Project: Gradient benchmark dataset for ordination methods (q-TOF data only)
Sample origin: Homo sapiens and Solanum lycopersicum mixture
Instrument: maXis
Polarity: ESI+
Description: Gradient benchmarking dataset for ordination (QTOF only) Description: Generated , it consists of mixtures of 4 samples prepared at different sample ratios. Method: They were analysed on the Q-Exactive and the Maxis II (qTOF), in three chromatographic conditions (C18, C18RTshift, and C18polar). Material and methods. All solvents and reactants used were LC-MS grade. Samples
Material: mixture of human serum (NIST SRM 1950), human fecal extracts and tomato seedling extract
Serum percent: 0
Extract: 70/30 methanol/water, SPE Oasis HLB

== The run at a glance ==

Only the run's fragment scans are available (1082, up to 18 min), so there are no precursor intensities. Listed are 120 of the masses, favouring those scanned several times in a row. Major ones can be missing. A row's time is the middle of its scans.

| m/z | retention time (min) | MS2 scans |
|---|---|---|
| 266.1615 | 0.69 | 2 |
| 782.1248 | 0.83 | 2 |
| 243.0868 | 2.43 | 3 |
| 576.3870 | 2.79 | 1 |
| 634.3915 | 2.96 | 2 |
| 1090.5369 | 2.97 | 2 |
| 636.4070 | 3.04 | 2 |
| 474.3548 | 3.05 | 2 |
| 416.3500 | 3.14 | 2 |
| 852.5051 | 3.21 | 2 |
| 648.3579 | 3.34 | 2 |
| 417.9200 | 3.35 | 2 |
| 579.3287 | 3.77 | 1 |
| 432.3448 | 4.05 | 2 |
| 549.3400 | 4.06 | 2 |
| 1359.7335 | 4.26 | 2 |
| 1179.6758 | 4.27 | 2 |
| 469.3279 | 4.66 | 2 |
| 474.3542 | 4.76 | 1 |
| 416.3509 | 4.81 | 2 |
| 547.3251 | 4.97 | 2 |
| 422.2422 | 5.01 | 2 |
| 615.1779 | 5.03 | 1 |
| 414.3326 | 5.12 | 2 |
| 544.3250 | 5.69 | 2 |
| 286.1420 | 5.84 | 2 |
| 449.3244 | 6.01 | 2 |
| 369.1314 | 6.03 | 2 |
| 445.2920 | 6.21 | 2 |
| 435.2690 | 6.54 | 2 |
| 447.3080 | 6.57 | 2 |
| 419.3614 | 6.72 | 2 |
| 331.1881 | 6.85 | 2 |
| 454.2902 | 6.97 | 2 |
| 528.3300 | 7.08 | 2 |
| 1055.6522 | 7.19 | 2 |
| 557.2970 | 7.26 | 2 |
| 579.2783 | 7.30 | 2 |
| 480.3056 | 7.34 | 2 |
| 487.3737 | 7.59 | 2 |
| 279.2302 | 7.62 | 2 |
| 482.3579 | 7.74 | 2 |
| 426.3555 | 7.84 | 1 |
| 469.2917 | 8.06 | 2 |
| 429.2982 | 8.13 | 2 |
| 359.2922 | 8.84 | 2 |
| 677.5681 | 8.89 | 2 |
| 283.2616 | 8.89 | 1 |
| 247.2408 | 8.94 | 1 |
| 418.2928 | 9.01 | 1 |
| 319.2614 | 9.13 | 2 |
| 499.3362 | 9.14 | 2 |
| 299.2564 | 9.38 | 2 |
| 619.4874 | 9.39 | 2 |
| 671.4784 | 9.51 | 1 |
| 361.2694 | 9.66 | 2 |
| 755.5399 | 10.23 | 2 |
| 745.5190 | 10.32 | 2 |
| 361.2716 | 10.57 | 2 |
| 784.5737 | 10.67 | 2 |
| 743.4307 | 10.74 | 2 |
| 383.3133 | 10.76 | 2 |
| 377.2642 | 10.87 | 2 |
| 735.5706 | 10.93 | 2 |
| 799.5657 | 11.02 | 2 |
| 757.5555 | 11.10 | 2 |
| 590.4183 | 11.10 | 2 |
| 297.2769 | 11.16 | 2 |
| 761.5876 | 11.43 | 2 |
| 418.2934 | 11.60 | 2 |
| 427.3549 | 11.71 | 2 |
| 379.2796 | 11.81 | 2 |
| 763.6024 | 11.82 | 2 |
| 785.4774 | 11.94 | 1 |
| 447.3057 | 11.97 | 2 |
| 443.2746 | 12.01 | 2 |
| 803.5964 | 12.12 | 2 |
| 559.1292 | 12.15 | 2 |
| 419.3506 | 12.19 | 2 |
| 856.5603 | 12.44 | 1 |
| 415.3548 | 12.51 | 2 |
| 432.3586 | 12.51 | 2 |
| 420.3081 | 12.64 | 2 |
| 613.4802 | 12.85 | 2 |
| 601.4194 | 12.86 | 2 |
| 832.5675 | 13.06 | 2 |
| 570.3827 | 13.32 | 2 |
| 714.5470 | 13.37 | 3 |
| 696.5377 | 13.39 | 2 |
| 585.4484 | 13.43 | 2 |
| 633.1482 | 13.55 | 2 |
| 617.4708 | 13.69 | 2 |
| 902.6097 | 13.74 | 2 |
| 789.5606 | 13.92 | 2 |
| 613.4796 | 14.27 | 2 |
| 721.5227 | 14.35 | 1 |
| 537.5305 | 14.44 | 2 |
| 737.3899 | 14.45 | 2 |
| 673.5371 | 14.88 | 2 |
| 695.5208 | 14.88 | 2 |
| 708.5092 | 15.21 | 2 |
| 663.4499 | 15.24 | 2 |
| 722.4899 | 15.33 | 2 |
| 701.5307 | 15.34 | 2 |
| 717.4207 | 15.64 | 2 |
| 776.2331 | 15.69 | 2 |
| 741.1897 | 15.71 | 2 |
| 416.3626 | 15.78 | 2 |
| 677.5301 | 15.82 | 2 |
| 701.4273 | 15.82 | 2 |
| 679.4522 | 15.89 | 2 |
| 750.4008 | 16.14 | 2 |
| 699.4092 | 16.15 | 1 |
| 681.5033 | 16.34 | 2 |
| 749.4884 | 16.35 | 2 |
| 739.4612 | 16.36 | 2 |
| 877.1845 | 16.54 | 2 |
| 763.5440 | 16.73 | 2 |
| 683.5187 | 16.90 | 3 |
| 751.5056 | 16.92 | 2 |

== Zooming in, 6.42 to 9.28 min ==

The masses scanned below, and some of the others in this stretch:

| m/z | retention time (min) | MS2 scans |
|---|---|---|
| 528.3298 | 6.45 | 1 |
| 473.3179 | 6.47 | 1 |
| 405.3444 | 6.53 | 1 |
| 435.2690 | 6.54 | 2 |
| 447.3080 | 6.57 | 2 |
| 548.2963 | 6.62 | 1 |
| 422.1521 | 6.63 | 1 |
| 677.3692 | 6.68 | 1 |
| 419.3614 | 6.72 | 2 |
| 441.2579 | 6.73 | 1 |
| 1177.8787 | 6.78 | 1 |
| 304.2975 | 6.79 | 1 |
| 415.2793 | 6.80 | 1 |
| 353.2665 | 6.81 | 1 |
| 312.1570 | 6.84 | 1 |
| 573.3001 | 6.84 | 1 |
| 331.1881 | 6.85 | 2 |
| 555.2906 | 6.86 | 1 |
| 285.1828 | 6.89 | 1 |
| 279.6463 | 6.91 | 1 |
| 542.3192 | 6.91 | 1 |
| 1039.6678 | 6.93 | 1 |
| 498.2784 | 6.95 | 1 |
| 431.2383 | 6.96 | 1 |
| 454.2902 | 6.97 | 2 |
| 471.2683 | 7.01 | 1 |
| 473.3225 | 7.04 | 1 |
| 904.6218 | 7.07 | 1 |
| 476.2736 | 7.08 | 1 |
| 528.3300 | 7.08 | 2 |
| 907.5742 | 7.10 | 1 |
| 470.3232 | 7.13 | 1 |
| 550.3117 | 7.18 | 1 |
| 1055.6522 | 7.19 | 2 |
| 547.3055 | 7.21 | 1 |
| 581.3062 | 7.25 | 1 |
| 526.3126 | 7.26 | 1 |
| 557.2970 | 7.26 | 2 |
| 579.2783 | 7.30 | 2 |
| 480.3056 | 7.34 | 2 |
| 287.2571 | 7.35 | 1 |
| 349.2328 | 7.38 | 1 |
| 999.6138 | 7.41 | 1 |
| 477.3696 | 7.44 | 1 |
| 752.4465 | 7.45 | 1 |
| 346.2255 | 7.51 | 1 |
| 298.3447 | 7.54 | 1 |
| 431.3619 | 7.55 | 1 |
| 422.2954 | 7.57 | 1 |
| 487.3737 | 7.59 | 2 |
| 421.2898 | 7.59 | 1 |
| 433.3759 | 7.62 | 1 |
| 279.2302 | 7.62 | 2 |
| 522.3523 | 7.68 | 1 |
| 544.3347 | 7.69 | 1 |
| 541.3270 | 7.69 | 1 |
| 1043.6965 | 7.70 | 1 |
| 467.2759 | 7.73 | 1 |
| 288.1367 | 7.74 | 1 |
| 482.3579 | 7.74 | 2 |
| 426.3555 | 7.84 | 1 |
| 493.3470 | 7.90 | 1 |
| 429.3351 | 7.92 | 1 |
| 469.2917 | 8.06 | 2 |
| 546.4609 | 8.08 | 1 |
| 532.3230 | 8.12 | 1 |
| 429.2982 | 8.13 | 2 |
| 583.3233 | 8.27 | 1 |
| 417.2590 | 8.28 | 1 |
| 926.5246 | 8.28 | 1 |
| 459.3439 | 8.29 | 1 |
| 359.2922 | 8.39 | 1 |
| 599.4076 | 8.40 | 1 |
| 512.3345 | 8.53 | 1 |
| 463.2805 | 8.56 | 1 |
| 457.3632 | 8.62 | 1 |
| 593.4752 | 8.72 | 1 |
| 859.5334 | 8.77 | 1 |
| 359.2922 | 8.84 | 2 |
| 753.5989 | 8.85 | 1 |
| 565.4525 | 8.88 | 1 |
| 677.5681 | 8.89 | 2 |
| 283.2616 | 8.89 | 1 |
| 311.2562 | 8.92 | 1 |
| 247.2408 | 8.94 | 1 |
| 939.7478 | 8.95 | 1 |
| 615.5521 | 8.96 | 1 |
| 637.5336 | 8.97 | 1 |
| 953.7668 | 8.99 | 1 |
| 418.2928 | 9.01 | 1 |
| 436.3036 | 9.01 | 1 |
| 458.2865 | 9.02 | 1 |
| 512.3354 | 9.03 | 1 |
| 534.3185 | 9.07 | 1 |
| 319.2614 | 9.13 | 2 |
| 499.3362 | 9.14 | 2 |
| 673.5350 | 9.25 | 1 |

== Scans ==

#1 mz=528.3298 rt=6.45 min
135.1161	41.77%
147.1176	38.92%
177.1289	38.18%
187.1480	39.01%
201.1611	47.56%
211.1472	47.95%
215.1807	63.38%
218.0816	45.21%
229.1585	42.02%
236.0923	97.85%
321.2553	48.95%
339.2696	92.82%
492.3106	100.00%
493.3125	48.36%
Likely formula C31H45NO6 ([M+H]+, ion C31H46NO6+).

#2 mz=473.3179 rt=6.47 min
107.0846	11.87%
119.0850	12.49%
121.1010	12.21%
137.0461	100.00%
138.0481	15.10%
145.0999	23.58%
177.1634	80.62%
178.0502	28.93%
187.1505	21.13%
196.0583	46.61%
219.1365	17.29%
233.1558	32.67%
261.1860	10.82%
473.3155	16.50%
Low-mass fragments fit 121.1010 C9H13+, 119.0850 C9H11+. Formula: undetermined. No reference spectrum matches.

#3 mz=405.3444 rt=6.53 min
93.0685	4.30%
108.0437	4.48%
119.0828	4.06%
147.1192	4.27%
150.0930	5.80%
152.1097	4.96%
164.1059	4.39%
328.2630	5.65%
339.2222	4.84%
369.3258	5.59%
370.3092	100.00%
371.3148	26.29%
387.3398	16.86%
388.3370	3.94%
Best ion formula, uncertain: C25H45N2O2+. (p = 0.79).
Annotated peaks: 108.0437 C6H6NO+; 164.1059 C10H14NO+; 328.2630 C22H34NO+; 369.3258 C25H41N2+ (loss of 2 H2O); 370.3092 C25H40NO+ (loss of H2O + NH3)

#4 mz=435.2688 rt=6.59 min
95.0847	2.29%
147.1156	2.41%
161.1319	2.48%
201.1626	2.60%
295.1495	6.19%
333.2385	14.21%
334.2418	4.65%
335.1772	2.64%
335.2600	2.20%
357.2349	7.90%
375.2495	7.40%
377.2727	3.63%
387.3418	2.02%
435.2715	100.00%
Best ion formula, uncertain: C23H40NaO6+. This scan alone may not settle the call.

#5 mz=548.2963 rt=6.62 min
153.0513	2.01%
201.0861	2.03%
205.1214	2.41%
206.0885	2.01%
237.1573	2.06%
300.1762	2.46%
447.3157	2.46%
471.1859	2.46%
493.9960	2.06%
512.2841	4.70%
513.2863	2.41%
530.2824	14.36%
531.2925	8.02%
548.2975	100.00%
Best ion formula, uncertain: C33H42NO6+.

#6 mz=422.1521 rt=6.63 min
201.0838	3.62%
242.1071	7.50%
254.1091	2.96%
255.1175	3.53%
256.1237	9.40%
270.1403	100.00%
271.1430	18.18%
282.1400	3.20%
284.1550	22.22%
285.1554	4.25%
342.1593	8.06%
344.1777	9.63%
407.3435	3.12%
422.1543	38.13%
Composition C20H25FN3O4S+; not identified further.

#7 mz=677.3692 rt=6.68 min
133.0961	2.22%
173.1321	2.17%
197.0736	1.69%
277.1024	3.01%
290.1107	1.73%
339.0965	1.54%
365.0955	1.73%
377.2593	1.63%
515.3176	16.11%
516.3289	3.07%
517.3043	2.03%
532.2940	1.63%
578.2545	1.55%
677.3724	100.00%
Best ion formula, uncertain: C31H58NaO14+.
Annotated peaks: 173.1321 C13H17+; 515.3176 C25H48NaO9+; 516.3289 C27H48O9+•; 677.3724 C31H58NaO14+ precursor

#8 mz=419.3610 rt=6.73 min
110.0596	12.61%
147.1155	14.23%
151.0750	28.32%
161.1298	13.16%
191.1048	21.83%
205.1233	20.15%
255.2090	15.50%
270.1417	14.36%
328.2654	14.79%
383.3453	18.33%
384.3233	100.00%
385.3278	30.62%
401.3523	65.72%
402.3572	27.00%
Best ion formula, uncertain: C26H47N2O2+.

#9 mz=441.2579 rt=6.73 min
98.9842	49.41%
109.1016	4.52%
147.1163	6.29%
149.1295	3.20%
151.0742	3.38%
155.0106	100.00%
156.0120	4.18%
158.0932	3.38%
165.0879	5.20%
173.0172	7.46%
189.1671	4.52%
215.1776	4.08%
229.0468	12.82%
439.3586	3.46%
A weak lead: LPG O-14:1, C20H41O8P, [M+H]+. (p = 0.64).
Annotated peaks: 98.9842 H4O4P+; 109.1016 C8H13+; 147.1163 C11H15+; 155.0106 C3H8O5P+; 229.0468 C6H14O7P+

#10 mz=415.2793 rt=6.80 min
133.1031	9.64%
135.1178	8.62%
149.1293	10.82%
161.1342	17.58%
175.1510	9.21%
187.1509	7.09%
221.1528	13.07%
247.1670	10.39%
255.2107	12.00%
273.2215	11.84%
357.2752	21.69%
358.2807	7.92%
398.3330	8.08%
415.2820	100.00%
[M+Na]+ of C24H40O4; probably ChenoDeoxyCholic acid, CC(CCC(=O)O)C1CCC2C3C(O)CC4CC(O)CCC4(C)C3CCC12C or a near isomer.

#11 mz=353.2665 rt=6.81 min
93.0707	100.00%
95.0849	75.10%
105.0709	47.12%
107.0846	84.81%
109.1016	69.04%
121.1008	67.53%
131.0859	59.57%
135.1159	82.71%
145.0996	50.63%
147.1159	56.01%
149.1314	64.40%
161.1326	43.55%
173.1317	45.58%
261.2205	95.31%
Likely the lipid MG 18:3 (C21H36O4, [M+H]+). (p = 0.90).
Annotated peaks: 93.0707 C7H9+; 95.0849 C7H11+; 107.0846 C8H11+; 109.1016 C8H13+; 121.1008 C9H13+; 131.0859 C10H11+; 135.1159 C10H15+; 147.1159 C11H15+; 149.1314 C11H17+; 161.1326 C12H17+; 173.1317 C13H17+; 261.2205 C18H29O+ (loss of C3H8O3)

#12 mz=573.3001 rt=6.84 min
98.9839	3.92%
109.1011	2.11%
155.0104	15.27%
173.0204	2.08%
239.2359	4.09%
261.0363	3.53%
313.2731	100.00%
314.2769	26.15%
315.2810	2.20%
Likely the lipid LPI 16:0 (C25H49O12P, [M+H]+). (p = 0.90).
Annotated peaks: 155.0104 C3H8O5P+; 239.2359 C16H31O+; 313.2731 C19H37O3+

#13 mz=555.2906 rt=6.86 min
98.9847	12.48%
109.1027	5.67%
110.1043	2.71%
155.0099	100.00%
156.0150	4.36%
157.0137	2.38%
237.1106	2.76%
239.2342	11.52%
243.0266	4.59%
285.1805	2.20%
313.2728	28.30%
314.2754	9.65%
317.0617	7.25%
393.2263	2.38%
Likely the lipid LPI 16:0 (C25H49O12P, [M+H-H2O]+). (p = 0.72).
Annotated peaks: 98.9847 H4O4P+; 155.0099 C3H8O5P+; 243.0266 C6H12O8P+; 313.2728 C19H37O3+; 317.0617 C9H18O10P+

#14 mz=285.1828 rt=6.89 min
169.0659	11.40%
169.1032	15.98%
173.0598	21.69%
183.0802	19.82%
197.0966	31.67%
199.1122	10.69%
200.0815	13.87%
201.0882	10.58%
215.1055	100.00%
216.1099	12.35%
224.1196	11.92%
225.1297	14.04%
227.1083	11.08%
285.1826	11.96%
Best ion formula, uncertain: C19H25O2+. Possibly formed in the source. (p = 0.73).
Annotated peaks: 173.0598 C11H9O2+; 183.0802 C13H11O+; 197.0966 C14H13O+ (loss of C5H12O); 199.1122 C14H15O+ (loss of C5H10O); 215.1055 C14H15O2+ (loss of C5H10); 224.1196 C16H16O+•; 285.1826 C19H25O2+ precursor

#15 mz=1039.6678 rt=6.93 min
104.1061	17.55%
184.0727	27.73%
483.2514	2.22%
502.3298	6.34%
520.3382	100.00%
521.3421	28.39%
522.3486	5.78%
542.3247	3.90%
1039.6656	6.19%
Best ion formula, uncertain: C52H101N2O14P2+. Some main peaks are unassigned, so the spectrum may be mixed.

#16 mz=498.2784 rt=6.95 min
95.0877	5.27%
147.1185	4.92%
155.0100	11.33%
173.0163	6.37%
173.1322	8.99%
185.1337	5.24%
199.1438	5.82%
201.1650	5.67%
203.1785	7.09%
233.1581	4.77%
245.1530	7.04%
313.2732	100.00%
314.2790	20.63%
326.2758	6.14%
Composition C22H45NO9P+; not identified further. (p = 0.95). Likely class: Glycerophospholipids. This scan alone may not settle the call.
Annotated peaks: 155.0100 C3H8O5P+; 173.1322 C13H17+; 203.1785 C15H23+; 245.1530 C16H21O2+; 313.2732 C19H37O3+

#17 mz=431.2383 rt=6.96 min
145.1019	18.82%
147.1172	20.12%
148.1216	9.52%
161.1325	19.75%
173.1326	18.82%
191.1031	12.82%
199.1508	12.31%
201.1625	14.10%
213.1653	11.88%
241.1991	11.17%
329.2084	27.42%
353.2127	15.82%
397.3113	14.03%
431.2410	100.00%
Best ion formula, uncertain: C23H36NaO6+.

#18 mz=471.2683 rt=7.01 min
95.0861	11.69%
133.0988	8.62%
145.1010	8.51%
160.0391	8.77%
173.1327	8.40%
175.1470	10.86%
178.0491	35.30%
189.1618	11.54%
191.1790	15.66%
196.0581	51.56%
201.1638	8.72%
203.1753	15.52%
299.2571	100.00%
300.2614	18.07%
Likely the lipid LPG 15:0 (C21H43O9P, [M+H]+). (p = 0.84).
Annotated peaks: 95.0861 C7H11+; 145.1010 C11H13+; 173.1327 C13H17+; 175.1470 C13H19+; 191.1790 C14H23+; 201.1638 C15H21+; 299.2571 C18H35O3+

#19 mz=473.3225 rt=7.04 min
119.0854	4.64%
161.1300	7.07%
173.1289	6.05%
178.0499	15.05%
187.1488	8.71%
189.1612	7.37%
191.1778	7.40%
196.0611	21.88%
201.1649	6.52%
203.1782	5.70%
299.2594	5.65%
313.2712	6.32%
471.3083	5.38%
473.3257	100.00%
Low-mass fragments fit 119.0854 C9H11+. Formula: undetermined. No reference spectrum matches.

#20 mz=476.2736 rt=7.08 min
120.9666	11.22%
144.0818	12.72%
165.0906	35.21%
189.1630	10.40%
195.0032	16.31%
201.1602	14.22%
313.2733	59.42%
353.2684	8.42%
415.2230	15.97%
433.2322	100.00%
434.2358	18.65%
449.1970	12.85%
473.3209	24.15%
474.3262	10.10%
A weak lead: LPE 16:0, C21H44NO7P, [M+Na]+. (p = 0.54).
Annotated peaks: 165.0906 C10H13O2+; 189.1630 C14H21+; 195.0032 C3H9NaO6P+; 313.2733 C19H37O3+; 415.2230 C19H37NaO6P+ (loss of C2H7NO); 433.2322 C19H39NaO7P+ (loss of C2H5N)

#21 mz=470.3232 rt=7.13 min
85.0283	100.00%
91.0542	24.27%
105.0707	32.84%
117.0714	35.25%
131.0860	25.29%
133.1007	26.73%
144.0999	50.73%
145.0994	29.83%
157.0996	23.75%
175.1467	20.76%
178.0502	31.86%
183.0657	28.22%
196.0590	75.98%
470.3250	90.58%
Low-mass fragments fit 133.1007 C10H13+, 91.0542 C7H7+, 85.0283 C4H5O2+. Formula: undetermined. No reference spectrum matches.

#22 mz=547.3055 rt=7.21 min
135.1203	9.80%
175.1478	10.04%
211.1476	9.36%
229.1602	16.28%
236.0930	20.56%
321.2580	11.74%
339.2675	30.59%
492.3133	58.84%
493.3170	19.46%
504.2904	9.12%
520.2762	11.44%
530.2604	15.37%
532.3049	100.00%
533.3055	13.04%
Formula: undetermined. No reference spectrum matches.

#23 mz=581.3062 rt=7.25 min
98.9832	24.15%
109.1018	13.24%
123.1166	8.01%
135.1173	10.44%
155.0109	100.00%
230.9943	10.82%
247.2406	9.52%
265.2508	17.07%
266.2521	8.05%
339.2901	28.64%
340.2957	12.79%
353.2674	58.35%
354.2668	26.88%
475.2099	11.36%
Best ion formula, uncertain: C27H50O11P+. (p = 0.77). Likely class: Glycerophospholipids.
Annotated peaks: 98.9832 H4O4P+; 109.1018 C8H13+; 123.1166 C9H15+; 135.1173 C10H15+; 155.0109 C3H8O5P+; 247.2406 C18H31+; 339.2901 C21H39O3+; 353.2674 C21H37O4+

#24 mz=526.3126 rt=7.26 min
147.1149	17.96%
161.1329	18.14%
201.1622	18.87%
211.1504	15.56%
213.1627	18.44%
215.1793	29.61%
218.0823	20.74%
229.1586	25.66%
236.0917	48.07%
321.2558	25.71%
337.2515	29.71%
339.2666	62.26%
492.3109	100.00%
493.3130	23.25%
Formula: undetermined. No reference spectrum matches.

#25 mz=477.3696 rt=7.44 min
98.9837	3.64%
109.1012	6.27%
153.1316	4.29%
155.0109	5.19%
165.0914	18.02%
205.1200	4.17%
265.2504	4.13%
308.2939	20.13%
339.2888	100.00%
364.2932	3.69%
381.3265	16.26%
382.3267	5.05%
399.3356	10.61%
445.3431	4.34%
Low-mass fragments fit 165.0914 C10H13O2+, 109.1012 C8H13+. Formula: undetermined. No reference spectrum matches.

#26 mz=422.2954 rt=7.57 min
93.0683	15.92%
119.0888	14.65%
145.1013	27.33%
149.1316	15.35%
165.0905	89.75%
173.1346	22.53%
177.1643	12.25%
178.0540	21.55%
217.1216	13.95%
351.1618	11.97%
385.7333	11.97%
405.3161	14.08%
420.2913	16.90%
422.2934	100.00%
Low-mass fragments fit 149.1316 C11H17+, 145.1013 C11H13+. Formula: undetermined. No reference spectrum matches.

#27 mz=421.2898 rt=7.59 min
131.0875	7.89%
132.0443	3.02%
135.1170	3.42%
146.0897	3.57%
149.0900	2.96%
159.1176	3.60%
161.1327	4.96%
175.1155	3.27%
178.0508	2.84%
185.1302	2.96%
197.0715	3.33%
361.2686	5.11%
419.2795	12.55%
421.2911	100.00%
Low-mass fragments fit 161.1327 C12H17+, 135.1170 C10H15+. Formula: undetermined. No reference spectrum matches.

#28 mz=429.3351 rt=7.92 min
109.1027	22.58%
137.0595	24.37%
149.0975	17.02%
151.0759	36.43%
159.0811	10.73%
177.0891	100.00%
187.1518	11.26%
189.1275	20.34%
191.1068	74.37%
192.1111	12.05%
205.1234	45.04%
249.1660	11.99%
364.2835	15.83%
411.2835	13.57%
Formula: undetermined. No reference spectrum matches.

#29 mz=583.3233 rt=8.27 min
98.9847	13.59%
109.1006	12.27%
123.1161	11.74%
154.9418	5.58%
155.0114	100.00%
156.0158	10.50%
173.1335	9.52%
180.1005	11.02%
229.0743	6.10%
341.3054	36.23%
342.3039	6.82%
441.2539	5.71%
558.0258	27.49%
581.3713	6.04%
Low-mass fragments fit 123.1161 C9H15+, 109.1006 C8H13+. Formula: undetermined. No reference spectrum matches.

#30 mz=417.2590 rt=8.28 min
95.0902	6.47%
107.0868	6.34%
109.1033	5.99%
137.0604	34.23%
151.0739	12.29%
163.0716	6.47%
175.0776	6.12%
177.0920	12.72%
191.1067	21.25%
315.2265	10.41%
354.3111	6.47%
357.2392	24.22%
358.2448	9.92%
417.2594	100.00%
Best ion formula, uncertain: C23H38NaO5+.

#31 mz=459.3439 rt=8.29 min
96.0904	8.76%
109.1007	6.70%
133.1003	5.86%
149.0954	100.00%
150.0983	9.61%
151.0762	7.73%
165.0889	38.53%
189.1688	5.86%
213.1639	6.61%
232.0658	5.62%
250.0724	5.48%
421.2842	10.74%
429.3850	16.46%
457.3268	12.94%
Best ion formula, uncertain: C29H47O4+. (p = 0.83).
Annotated peaks: 109.1007 C8H13+; 133.1003 C10H13+; 149.0954 C10H13O+; 213.1639 C16H21+

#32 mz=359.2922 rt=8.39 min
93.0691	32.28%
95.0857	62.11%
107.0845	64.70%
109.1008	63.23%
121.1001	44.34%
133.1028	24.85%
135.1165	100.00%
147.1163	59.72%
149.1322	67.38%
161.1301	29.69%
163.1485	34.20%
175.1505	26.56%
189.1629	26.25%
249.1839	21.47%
[M+H-H2O]+ of C24H40O3; best candidate, uncertain: Lithocholic acid, CC(CCC(=O)O)C1CCC2C3CCC4CC(O)CCC4(C)C3CCC12C. (p = 0.59). Likely class: Steroids and steroid derivatives.
Annotated peaks: 93.0691 C7H9+; 95.0857 C7H11+; 107.0845 C8H11+; 109.1008 C8H13+; 121.1001 C9H13+; 135.1165 C10H15+; 147.1163 C11H15+; 149.1322 C11H17+; 163.1485 C12H19+; 189.1629 C14H21+; 249.1839 C16H25O2+
Structure candidates for C24H40O3 [M+H-H2O]+, most likely first: Lithocholic acid, CC(CCC(=O)O)C1CCC2C3CCC4CC(O)CCC4(C)C3CCC12C 0.59; CC(CCC(=O)O)C1CCC2C3CCC4CCCC(O)C4(C)C3CCC12C 0.04; 7alpha-Hydroxy-5beta-cholan-24-oic Acid, CC(CCC(=O)O)C1CCC2C3C(O)CC4CCCCC4(C)C3CCC12C 0.03; other 0.34

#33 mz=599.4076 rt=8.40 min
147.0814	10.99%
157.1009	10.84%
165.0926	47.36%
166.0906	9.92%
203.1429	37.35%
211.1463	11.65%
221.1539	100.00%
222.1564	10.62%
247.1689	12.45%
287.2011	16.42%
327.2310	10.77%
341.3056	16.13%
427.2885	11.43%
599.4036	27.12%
Best ion formula, uncertain: C40H55O4+. (p = 0.74). Likely class: Prenol lipids. This scan alone may not settle the call.
Annotated peaks: 157.1009 C12H13+; 203.1429 C14H19O+; 221.1539 C14H21O2+; 247.1689 C16H23O2+; 287.2011 C19H27O2+; 327.2310 C22H31O2+; 341.3056 C21H41O3+; 599.4036 C40H55O4+ precursor

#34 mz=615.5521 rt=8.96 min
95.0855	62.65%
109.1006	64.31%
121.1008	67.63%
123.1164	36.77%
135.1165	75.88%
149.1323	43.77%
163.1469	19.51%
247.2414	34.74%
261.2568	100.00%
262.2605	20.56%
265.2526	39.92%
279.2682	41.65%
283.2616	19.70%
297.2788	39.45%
Level 4: C37H74O6 | [M+H]+.
Annotated peaks: 95.0855 C7H11+; 109.1006 C8H13+; 121.1008 C9H13+; 123.1164 C9H15+; 135.1165 C10H15+; 149.1323 C11H17+; 163.1469 C12H19+; 247.2414 C18H31+; 261.2568 C19H33+; 265.2526 C18H33O+; 279.2682 C19H35O+; 283.2616 C18H35O2+; 297.2788 C19H37O2+

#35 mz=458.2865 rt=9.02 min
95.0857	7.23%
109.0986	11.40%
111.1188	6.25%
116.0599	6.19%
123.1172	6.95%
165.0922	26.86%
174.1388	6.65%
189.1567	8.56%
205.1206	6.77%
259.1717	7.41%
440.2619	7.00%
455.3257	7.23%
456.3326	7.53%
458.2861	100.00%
Best ion formula, uncertain: C25H41NNaO5+. Another ion of the same compound would help confirm this.

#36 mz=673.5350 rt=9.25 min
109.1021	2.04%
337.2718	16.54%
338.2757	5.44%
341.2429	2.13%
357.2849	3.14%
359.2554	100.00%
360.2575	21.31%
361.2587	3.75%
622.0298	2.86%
Best ion formula, uncertain: C42H73O6+. Another ion of the same compound would help confirm this.

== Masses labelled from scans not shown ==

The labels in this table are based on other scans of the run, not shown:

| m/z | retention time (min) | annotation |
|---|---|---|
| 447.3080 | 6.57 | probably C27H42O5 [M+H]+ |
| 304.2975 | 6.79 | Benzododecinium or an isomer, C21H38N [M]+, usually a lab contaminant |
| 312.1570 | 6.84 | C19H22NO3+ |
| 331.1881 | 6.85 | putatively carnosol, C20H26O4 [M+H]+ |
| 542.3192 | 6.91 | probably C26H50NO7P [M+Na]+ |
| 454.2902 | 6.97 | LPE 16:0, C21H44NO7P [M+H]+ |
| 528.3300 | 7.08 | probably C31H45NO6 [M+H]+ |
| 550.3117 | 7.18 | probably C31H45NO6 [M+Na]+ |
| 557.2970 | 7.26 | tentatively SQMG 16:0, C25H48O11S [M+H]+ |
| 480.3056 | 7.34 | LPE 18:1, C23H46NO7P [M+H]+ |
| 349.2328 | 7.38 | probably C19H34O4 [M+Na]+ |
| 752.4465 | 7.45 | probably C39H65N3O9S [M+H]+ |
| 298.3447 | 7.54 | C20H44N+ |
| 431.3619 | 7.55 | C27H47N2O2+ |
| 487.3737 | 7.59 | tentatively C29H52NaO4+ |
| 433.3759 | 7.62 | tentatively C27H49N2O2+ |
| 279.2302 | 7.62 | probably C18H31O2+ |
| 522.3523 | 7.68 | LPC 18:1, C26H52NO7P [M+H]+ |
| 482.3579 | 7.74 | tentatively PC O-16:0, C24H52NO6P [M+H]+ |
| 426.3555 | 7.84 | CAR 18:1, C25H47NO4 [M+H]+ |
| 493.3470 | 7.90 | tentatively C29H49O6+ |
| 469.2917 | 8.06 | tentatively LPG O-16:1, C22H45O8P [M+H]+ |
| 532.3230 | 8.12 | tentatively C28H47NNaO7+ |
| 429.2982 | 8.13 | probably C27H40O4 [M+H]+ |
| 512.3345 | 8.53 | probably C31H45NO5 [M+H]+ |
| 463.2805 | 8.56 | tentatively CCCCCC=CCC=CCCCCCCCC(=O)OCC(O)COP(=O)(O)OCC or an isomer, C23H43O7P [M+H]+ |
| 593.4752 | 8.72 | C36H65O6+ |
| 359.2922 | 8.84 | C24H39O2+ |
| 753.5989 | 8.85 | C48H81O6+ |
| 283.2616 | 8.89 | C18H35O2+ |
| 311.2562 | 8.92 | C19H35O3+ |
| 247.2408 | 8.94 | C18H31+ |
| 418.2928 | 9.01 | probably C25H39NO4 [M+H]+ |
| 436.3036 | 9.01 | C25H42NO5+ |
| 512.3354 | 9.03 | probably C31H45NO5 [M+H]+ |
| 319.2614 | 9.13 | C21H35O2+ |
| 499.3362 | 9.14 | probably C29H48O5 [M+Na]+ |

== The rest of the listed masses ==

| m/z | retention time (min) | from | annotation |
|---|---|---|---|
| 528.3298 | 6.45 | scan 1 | probably C31H45NO6 [M+H]+ |
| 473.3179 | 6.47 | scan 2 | unknown |
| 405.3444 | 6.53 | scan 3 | tentatively C25H45N2O2+ |
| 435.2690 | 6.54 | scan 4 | tentatively C23H40NaO6+ |
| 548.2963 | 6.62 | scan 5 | tentatively C33H42NO6+ |
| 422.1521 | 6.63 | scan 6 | probably C20H25FN3O4S+ |
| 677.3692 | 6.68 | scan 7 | tentatively C31H58NaO14+ |
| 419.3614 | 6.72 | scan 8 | tentatively C26H47N2O2+ |
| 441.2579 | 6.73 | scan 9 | tentatively LPG O-14:1, C20H41O8P [M+H]+ |
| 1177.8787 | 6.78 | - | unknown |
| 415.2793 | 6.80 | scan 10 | likely ChenoDeoxyCholic acid or an isomer, C24H40O4 [M+Na]+ |
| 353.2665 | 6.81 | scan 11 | likely MG 18:3, C21H36O4 [M+H]+ |
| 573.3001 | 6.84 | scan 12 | likely LPI 16:0, C25H49O12P [M+H]+ |
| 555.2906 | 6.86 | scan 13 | likely LPI 16:0, C25H49O12P [M+H-H2O]+ |
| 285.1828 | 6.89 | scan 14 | tentatively C19H25O2+ |
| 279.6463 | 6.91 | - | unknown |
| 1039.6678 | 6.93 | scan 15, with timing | probably [2M+H]+ of the molecule that gives 542.3192 (C26H50NO7P) |
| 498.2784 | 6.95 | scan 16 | probably C22H45NO9P+ |
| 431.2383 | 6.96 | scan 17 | tentatively C23H36NaO6+ |
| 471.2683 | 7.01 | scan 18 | likely LPG 15:0, C21H43O9P [M+H]+ |
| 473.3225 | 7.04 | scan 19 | unknown |
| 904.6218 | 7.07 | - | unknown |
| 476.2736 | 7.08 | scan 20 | tentatively LPE 16:0, C21H44NO7P [M+Na]+ |
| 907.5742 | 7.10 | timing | probably [2M+H]+ of the molecule that gives 476.2736 (tentatively LPE 16:0) |
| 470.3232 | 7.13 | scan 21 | unknown |
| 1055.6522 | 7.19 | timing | probably [2M+H]+ of the molecule that gives 550.3117 (C31H45NO6) |
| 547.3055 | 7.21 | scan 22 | unknown |
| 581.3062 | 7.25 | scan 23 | tentatively C27H50O11P+ |
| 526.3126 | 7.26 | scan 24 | unknown |
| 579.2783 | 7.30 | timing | probably [M+Na]+ of the molecule that gives 557.2970 (tentatively SQMG 16:0) |
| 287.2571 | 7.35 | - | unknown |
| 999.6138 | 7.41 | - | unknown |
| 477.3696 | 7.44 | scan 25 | unknown |
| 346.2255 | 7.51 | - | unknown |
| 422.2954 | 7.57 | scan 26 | unknown |
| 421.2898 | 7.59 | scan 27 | unknown |
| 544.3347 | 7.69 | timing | probably [M+Na]+ of the molecule that gives 522.3523 (LPC 18:1) |
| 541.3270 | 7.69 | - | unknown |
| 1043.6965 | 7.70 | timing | probably [2M+H]+ of the molecule that gives 522.3523 (LPC 18:1) |
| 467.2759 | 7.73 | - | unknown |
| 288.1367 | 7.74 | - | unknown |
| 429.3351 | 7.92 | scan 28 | unknown |
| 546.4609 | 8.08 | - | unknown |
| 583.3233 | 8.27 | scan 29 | unknown |
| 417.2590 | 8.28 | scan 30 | tentatively C23H38NaO5+ |
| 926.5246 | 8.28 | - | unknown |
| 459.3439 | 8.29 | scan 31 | tentatively C29H47O4+ |
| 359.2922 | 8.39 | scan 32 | tentatively Lithocholic acid, C24H40O3 [M+H-H2O]+ |
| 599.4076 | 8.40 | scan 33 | tentatively C40H55O4+ |
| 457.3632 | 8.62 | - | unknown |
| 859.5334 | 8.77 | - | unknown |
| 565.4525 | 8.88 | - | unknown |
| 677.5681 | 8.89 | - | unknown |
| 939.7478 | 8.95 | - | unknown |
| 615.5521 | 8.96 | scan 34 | probably C37H74O6 [M+H]+ |
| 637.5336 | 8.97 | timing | probably [M+Na]+ of the molecule that gives 615.5521 (C37H74O6) |
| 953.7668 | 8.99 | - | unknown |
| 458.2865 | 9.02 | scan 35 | tentatively C25H41NNaO5+ |
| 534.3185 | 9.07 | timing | probably [M+Na]+ of the molecule that gives 512.3354 (C31H45NO5) |
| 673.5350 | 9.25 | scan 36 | tentatively C42H73O6+ |

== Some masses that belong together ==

- At 6.91 min, 2 masses probably come from one molecule, C26H50NO7P: 542.3192 [M+Na]+ and 1039.6678 [2M+H]+.
- At 7.08 min, 2 masses probably come from one molecule, tentatively LPE 16:0 (C21H44NO7P): 476.2736 [M+Na]+ and 907.5742 [2M+H]+.
- At 7.18 min, 2 masses probably come from one molecule, C31H45NO6: 550.3117 [M+Na]+ and 1055.6522 [2M+H]+.
- At 7.26 min, 2 masses probably come from one molecule, tentatively SQMG 16:0 (C25H48O11S): 557.2970 [M+H]+ and 579.2783 [M+Na]+.
- At 7.68 min, 3 masses probably come from one molecule, LPC 18:1 (C26H52NO7P): 522.3523 [M+H]+, 544.3347 [M+Na]+ and 1043.6965 [2M+H]+.
- At 8.96 min, 2 masses probably come from one molecule, C37H74O6: 615.5521 [M+H]+ and 637.5336 [M+Na]+.
- At 9.03 min, 2 masses probably come from one molecule, C31H45NO5: 512.3354 [M+H]+ and 534.3185 [M+Na]+.